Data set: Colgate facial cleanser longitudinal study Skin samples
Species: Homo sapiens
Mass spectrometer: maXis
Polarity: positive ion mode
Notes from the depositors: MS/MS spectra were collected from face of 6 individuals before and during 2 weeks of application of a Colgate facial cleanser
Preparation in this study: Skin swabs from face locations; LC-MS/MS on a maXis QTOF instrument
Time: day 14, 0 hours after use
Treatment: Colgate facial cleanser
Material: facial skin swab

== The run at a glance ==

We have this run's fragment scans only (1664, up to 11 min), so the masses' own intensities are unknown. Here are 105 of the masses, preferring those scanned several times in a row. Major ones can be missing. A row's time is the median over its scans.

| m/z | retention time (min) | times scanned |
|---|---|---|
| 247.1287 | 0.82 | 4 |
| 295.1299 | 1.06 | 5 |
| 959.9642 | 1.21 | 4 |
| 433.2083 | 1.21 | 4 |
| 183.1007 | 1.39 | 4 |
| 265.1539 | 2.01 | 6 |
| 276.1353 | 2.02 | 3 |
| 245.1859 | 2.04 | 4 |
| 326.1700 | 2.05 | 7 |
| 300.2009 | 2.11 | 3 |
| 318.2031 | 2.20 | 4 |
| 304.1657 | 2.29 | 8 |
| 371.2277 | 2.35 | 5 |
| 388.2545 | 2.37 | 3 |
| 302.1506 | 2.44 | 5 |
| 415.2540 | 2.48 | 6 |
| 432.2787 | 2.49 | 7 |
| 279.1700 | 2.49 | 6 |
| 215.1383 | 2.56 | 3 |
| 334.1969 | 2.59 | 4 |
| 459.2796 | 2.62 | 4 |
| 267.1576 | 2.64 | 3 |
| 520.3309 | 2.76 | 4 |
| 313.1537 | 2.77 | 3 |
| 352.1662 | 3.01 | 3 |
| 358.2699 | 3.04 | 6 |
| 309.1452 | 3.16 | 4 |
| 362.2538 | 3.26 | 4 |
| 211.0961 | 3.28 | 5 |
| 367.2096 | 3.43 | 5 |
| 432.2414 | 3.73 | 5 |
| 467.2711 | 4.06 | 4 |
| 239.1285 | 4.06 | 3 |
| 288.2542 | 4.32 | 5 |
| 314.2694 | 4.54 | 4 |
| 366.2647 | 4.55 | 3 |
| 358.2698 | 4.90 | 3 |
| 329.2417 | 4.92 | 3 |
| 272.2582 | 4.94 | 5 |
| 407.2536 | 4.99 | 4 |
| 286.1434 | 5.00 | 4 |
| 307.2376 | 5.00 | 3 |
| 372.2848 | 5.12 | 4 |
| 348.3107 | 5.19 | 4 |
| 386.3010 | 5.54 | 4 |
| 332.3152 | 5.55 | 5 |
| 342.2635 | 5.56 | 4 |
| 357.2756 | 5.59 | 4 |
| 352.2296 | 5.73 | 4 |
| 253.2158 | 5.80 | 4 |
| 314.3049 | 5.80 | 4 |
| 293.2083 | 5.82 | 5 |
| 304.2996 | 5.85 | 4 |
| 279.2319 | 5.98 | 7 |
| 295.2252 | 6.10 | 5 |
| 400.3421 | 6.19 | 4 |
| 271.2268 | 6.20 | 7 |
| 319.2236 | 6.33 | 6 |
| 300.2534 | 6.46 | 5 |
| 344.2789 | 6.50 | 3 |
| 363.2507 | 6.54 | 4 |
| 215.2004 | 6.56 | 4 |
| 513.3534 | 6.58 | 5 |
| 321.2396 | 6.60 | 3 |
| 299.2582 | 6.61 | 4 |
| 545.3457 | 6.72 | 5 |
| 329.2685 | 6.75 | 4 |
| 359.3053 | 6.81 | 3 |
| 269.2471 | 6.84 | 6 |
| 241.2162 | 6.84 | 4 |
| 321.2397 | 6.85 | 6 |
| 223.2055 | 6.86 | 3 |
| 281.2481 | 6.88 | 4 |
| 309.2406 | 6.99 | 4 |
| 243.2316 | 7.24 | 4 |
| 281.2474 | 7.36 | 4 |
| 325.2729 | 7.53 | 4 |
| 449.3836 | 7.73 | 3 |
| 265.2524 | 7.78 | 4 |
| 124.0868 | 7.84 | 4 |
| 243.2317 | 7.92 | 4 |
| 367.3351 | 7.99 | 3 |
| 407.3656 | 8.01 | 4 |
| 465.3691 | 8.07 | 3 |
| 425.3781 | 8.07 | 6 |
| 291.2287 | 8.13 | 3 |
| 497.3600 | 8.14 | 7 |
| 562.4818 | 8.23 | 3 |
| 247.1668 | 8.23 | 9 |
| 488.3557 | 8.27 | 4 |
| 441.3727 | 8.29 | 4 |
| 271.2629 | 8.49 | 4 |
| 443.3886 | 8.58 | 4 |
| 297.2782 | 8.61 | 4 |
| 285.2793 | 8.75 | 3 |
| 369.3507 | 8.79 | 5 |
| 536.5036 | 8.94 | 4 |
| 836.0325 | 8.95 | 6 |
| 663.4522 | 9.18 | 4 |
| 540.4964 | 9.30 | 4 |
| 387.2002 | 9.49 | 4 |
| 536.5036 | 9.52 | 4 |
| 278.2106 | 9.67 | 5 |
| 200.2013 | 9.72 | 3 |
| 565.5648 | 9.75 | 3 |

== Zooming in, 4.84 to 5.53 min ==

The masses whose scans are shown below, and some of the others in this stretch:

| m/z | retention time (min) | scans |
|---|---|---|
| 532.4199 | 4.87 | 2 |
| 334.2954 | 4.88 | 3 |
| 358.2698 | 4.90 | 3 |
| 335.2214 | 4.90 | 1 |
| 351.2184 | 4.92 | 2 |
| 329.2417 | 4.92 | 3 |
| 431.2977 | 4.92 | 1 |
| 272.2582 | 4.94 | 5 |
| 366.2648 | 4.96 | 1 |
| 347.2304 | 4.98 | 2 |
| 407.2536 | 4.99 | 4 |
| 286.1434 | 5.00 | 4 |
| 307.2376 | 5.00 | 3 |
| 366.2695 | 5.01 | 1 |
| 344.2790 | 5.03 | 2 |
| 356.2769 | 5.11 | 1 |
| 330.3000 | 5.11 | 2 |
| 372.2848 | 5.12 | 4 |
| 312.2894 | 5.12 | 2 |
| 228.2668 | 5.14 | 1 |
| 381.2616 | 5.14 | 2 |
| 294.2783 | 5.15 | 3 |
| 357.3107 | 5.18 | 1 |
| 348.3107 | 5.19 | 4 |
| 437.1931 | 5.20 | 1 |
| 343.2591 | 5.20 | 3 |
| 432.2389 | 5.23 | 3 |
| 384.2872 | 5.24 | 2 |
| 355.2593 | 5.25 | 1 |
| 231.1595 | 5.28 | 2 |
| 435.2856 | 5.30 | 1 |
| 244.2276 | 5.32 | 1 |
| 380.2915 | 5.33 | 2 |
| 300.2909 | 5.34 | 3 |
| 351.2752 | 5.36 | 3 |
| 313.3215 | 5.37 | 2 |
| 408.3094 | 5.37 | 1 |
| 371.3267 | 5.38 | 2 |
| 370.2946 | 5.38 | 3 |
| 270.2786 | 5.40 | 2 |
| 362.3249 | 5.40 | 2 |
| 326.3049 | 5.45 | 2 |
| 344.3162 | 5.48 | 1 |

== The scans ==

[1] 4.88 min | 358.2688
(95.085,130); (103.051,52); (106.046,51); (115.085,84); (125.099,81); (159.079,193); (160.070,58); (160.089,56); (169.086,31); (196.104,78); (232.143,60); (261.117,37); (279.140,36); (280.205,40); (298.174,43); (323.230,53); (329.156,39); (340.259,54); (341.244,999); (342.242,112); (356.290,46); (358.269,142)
C18H36N3O4+; most likely C18H35N3O4 as [M+H]+. No structure assigned. (p = 0.82).
Fragment ions: m/z 95.085 C7H11+ | m/z 103.051 C3H7N2O2+ | m/z 115.085 C5H11N2O+ | m/z 160.070 C5H10N3O3+ (C13H26O lost) | m/z 323.230 C18H31N2O3+ (H2O + NH3 lost) | m/z 340.259 C18H34N3O3+ (H2O lost) | m/z 341.244 C18H33N2O4+ (NH3 lost) | m/z 358.269 C18H36N3O4+ precursor

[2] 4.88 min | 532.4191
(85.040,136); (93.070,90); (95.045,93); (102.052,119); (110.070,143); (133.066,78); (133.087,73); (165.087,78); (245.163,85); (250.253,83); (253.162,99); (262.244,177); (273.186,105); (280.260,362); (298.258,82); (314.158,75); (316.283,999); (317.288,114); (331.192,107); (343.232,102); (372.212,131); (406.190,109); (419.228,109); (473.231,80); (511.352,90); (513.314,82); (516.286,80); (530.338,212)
Small ions: 93.070 C7H9+, 85.040 C3H5N2O+.

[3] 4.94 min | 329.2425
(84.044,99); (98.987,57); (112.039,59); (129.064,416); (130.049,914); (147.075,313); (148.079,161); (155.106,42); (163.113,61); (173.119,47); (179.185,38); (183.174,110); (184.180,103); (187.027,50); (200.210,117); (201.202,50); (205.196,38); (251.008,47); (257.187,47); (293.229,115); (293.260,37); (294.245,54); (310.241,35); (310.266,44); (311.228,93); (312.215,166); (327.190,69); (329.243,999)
C17H33N2O4+; most likely C17H32N2O4 as [M+H]+. No structure assigned. (p = 0.93). Likely class: Carboxylic acids and derivatives.
Fragment ions: m/z 84.044 C4H6NO+ | m/z 112.039 C5H6NO2+ | m/z 129.064 C5H9N2O2+ | m/z 130.049 C5H8NO3+ (C12H25NO lost) | m/z 147.075 C5H11N2O3+ (C12H22O lost) | m/z 155.106 C9H15O2+ (C8H18N2O2 lost) | m/z 183.174 C12H23O+ (C5H10N2O3 lost) | m/z 205.196 C15H25+ (C2H8N2O4 lost) | m/z 257.187 C13H25N2O3+ (C4H8O lost) | m/z 312.215 C17H30NO4+ (NH3 lost) | m/z 329.243 C17H33N2O4+ precursor

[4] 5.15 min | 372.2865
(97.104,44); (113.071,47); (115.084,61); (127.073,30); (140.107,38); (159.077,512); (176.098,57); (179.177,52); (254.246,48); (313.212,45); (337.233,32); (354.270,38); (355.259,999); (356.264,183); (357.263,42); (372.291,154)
C19H38N3O4+; most likely C19H37N3O4 as [M+H]+. No structure assigned. (p = 0.95).
Fragment ions: m/z 113.071 C5H9N2O+ | m/z 159.077 C6H11N2O3+ | m/z 254.246 C16H32NO+ (C3H6N2O3 lost) | m/z 313.212 C16H29N2O4+ (C3H9N lost) | m/z 355.259 C19H35N2O4+ (NH3 lost)

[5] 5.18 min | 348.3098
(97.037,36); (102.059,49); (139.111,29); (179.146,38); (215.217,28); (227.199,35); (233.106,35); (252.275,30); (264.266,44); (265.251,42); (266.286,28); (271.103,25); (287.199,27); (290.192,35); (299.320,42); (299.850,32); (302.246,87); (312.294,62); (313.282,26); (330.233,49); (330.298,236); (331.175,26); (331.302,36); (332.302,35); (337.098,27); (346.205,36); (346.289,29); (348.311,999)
Tentative composition C19H42NO4+.

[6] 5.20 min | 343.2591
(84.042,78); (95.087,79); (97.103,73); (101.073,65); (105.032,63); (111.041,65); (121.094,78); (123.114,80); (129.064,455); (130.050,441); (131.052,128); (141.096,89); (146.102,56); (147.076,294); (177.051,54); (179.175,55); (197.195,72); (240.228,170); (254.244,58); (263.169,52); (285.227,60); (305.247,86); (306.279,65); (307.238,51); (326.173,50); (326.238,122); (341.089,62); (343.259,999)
C18H35N2O4+; most likely C18H34N2O4 as [M+H]+. No structure assigned.

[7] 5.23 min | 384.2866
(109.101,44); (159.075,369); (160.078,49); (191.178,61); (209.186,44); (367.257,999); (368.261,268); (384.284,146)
Probably FA 14:1 amide of citrulline, C20H37N3O4, as [M+H]+. (p = 0.76).
Fragment ions: m/z 109.101 C8H13+ | m/z 159.075 C6H11N2O3+ | m/z 191.178 C14H23+ (C6H15N3O4 lost) | m/z 367.257 C20H35N2O4+ (NH3 lost) | m/z 384.284 C20H38N3O4+ precursor

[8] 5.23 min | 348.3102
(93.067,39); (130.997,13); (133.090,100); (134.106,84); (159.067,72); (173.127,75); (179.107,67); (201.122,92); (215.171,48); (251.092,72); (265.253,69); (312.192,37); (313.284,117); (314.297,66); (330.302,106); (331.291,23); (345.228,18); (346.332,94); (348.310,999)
Tentative composition C19H42NO4+. A better scan would help confirm this.

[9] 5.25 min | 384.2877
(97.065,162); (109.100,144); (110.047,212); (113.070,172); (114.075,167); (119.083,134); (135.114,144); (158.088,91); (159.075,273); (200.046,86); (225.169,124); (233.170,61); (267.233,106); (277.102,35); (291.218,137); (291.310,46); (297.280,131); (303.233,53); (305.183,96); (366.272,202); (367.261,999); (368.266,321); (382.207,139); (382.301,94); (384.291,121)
Probably FA 14:1 amide of citrulline, C20H37N3O4, as [M+H]+. A better scan would help confirm this. (p = 0.73).
Fragment ions: m/z 97.065 C6H9O+ | m/z 109.100 C8H13+ | m/z 113.070 C5H9N2O+ | m/z 159.075 C6H11N2O3+ | m/z 267.233 C17H31O2+ (C3H7N3O2 lost) | m/z 297.280 C19H37O2+ (CHN3O2 lost) | m/z 366.272 C20H36N3O3+ (H2O lost) | m/z 367.261 C20H35N2O4+ (NH3 lost)

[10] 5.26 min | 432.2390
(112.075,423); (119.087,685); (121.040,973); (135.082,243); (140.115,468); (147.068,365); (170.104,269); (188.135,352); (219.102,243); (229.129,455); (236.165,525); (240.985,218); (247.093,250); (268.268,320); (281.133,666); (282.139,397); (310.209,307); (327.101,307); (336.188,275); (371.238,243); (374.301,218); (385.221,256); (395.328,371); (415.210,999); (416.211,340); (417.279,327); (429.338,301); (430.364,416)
Ion formula C24H34NO6+; adduct and structure open. A better scan would help confirm this. Some main peaks are unassigned, so the spectrum may be mixed.

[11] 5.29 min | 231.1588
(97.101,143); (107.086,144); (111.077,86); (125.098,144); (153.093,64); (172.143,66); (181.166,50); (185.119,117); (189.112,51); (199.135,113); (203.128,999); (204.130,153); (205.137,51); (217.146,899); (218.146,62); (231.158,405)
Tentative composition C12H23O4+. A better scan would help confirm this.

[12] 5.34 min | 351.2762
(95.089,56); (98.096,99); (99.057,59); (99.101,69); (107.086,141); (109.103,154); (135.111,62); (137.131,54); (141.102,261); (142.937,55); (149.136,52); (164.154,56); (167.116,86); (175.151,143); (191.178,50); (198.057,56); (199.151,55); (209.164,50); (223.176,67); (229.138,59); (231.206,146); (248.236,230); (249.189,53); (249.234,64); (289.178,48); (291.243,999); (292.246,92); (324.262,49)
Small ions: 135.111 C5H15N2O2+, 107.086 C8H11+, 98.096 C6H12N+.

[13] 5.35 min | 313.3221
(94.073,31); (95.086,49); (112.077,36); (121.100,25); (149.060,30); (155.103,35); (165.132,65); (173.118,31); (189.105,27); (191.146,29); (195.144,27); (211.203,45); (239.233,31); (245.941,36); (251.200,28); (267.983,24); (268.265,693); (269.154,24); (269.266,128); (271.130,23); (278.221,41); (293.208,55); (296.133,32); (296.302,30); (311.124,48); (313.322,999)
C19H41N2O+; most likely C19H40N2O as [M+H]+. No structure assigned. A better scan would help confirm this. (p = 0.74).
Fragment ions: m/z 95.086 C7H11+ | m/z 112.077 C6H10NO+ | m/z 268.265 C17H34NO+ (C2H7N lost) | m/z 313.322 C19H41N2O+ precursor
Structure candidates for C19H40N2O [M+H]+, most likely first: N-[3-(dimethylamino)propyl]tetradecanamide, CCCCCCCCCCCCCC(=O)NCCCN(C)C (0.10) | other (0.90)

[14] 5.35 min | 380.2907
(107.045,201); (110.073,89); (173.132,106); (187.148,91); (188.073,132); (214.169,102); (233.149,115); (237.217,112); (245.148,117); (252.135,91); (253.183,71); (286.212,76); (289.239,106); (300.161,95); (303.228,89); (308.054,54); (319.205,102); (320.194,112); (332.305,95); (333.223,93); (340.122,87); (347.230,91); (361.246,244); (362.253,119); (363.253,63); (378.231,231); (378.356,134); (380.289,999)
Tentative composition C21H38N3O3+. A better scan would help confirm this.

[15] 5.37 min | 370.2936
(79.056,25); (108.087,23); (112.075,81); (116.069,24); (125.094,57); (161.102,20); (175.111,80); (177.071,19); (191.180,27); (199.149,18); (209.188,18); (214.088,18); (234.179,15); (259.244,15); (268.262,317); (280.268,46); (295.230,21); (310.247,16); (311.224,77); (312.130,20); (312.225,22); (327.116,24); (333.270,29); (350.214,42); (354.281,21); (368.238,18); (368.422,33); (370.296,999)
Tentative composition C21H40NO4+. A better scan would help confirm this. (p = 0.82).
Fragment ions: m/z 112.075 C6H10NO+ | m/z 116.069 C5H10NO2+ | m/z 175.111 C12H15O+ | m/z 191.180 C14H23+ (C7H17NO4 lost) | m/z 199.149 C15H19+ | m/z 259.244 C19H31+ | m/z 268.262 C17H34NO+ (C4H6O3 lost) | m/z 311.224 C18H31O4+ (C3H9N lost) | m/z 370.296 C21H40NO4+ precursor

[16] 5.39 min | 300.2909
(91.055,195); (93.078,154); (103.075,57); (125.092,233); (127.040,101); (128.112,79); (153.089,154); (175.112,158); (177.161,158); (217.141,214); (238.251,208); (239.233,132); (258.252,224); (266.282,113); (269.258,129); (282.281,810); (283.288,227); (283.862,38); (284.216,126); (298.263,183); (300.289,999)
Tentative composition C18H38NO2+.

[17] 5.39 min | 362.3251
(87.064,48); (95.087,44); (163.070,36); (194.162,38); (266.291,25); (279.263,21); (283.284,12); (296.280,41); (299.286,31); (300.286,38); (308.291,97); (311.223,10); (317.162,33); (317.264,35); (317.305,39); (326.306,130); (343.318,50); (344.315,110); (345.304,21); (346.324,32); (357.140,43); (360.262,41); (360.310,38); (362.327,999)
Tentative composition C20H44NO4+.

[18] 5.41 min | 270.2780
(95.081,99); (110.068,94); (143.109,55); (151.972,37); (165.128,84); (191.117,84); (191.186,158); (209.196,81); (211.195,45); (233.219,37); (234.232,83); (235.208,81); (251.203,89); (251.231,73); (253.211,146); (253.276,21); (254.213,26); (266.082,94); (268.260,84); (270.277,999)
Tentative composition C17H36NO+. A better scan would help confirm this.

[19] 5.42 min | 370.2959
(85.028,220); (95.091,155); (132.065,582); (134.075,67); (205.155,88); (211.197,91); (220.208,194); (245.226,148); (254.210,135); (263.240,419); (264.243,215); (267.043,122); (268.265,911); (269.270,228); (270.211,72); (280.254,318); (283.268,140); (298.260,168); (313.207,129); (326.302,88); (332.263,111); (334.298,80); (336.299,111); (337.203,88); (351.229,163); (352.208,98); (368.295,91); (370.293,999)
Ion formula C21H40NO4+; adduct and structure open. A better scan would help confirm this.

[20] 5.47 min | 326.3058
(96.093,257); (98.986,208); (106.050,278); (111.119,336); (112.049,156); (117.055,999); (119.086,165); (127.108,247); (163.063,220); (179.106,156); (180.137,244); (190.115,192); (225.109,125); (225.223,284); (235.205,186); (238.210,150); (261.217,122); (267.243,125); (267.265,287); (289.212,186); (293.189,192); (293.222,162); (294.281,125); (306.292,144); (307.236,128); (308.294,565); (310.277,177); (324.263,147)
Tentative composition C20H40NO2+. Some main peaks are unassigned, so the spectrum may be mixed.

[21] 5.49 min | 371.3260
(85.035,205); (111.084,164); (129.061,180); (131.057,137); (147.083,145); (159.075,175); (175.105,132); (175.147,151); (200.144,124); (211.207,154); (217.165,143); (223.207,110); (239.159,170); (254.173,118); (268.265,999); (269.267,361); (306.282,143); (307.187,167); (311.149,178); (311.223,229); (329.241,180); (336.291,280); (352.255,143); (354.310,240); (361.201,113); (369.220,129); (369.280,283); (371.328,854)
Tentative composition C21H43N2O3+. A better scan would help confirm this.

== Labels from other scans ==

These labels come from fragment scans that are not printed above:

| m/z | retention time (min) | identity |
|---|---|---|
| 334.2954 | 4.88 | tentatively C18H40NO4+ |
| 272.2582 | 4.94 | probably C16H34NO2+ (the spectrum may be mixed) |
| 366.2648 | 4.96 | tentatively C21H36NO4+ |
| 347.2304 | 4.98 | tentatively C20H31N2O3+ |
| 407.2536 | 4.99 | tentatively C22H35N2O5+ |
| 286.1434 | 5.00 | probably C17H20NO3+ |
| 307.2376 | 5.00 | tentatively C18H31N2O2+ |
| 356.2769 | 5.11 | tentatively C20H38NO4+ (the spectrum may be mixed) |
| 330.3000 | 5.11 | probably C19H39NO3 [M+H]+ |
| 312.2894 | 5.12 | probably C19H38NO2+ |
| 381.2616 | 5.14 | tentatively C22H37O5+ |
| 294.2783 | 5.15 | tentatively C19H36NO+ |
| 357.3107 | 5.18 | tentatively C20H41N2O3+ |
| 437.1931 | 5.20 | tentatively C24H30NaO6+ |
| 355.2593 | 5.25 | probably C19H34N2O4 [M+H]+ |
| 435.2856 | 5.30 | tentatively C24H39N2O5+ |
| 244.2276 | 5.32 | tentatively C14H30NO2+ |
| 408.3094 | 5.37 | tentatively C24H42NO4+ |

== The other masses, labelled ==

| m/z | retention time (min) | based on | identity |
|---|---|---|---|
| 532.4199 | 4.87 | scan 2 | unlabelled |
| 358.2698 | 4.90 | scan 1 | probably C18H35N3O4 [M+H]+ |
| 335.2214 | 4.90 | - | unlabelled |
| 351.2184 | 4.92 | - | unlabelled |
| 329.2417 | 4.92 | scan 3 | probably C17H32N2O4 [M+H]+ |
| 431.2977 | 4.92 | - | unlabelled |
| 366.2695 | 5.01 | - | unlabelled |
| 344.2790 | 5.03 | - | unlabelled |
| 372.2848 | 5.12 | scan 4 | probably C19H37N3O4 [M+H]+ |
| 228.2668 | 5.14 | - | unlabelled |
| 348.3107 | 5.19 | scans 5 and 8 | tentatively C19H42NO4+ |
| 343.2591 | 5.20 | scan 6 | probably C18H34N2O4 [M+H]+ |
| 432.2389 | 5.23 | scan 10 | probably C24H34NO6+ (the spectrum may be mixed) |
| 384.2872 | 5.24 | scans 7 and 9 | likely FA 14:1 amide of citrulline, C20H37N3O4 [M+H]+ |
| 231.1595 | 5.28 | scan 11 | tentatively C12H23O4+ |
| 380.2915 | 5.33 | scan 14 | tentatively C21H38N3O3+ |
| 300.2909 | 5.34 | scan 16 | tentatively C18H38NO2+ |
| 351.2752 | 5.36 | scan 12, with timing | probably [M+K]+ of the molecule that gives 313.3215 (C19H40N2O) |
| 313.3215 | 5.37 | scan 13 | probably C19H40N2O [M+H]+ |
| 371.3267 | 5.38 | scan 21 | tentatively C21H43N2O3+ |
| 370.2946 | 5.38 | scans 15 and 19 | tentatively C21H40NO4+ |
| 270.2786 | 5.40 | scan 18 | tentatively C17H36NO+ |
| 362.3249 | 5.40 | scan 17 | tentatively C20H44NO4+ |
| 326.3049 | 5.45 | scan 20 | tentatively C20H40NO2+ (the spectrum may be mixed) |
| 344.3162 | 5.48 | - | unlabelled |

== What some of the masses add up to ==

- At 5.37 min, 2 masses probably come from one molecule, C19H40N2O: 313.3215 [M+H]+ and 351.2752 [M+K]+.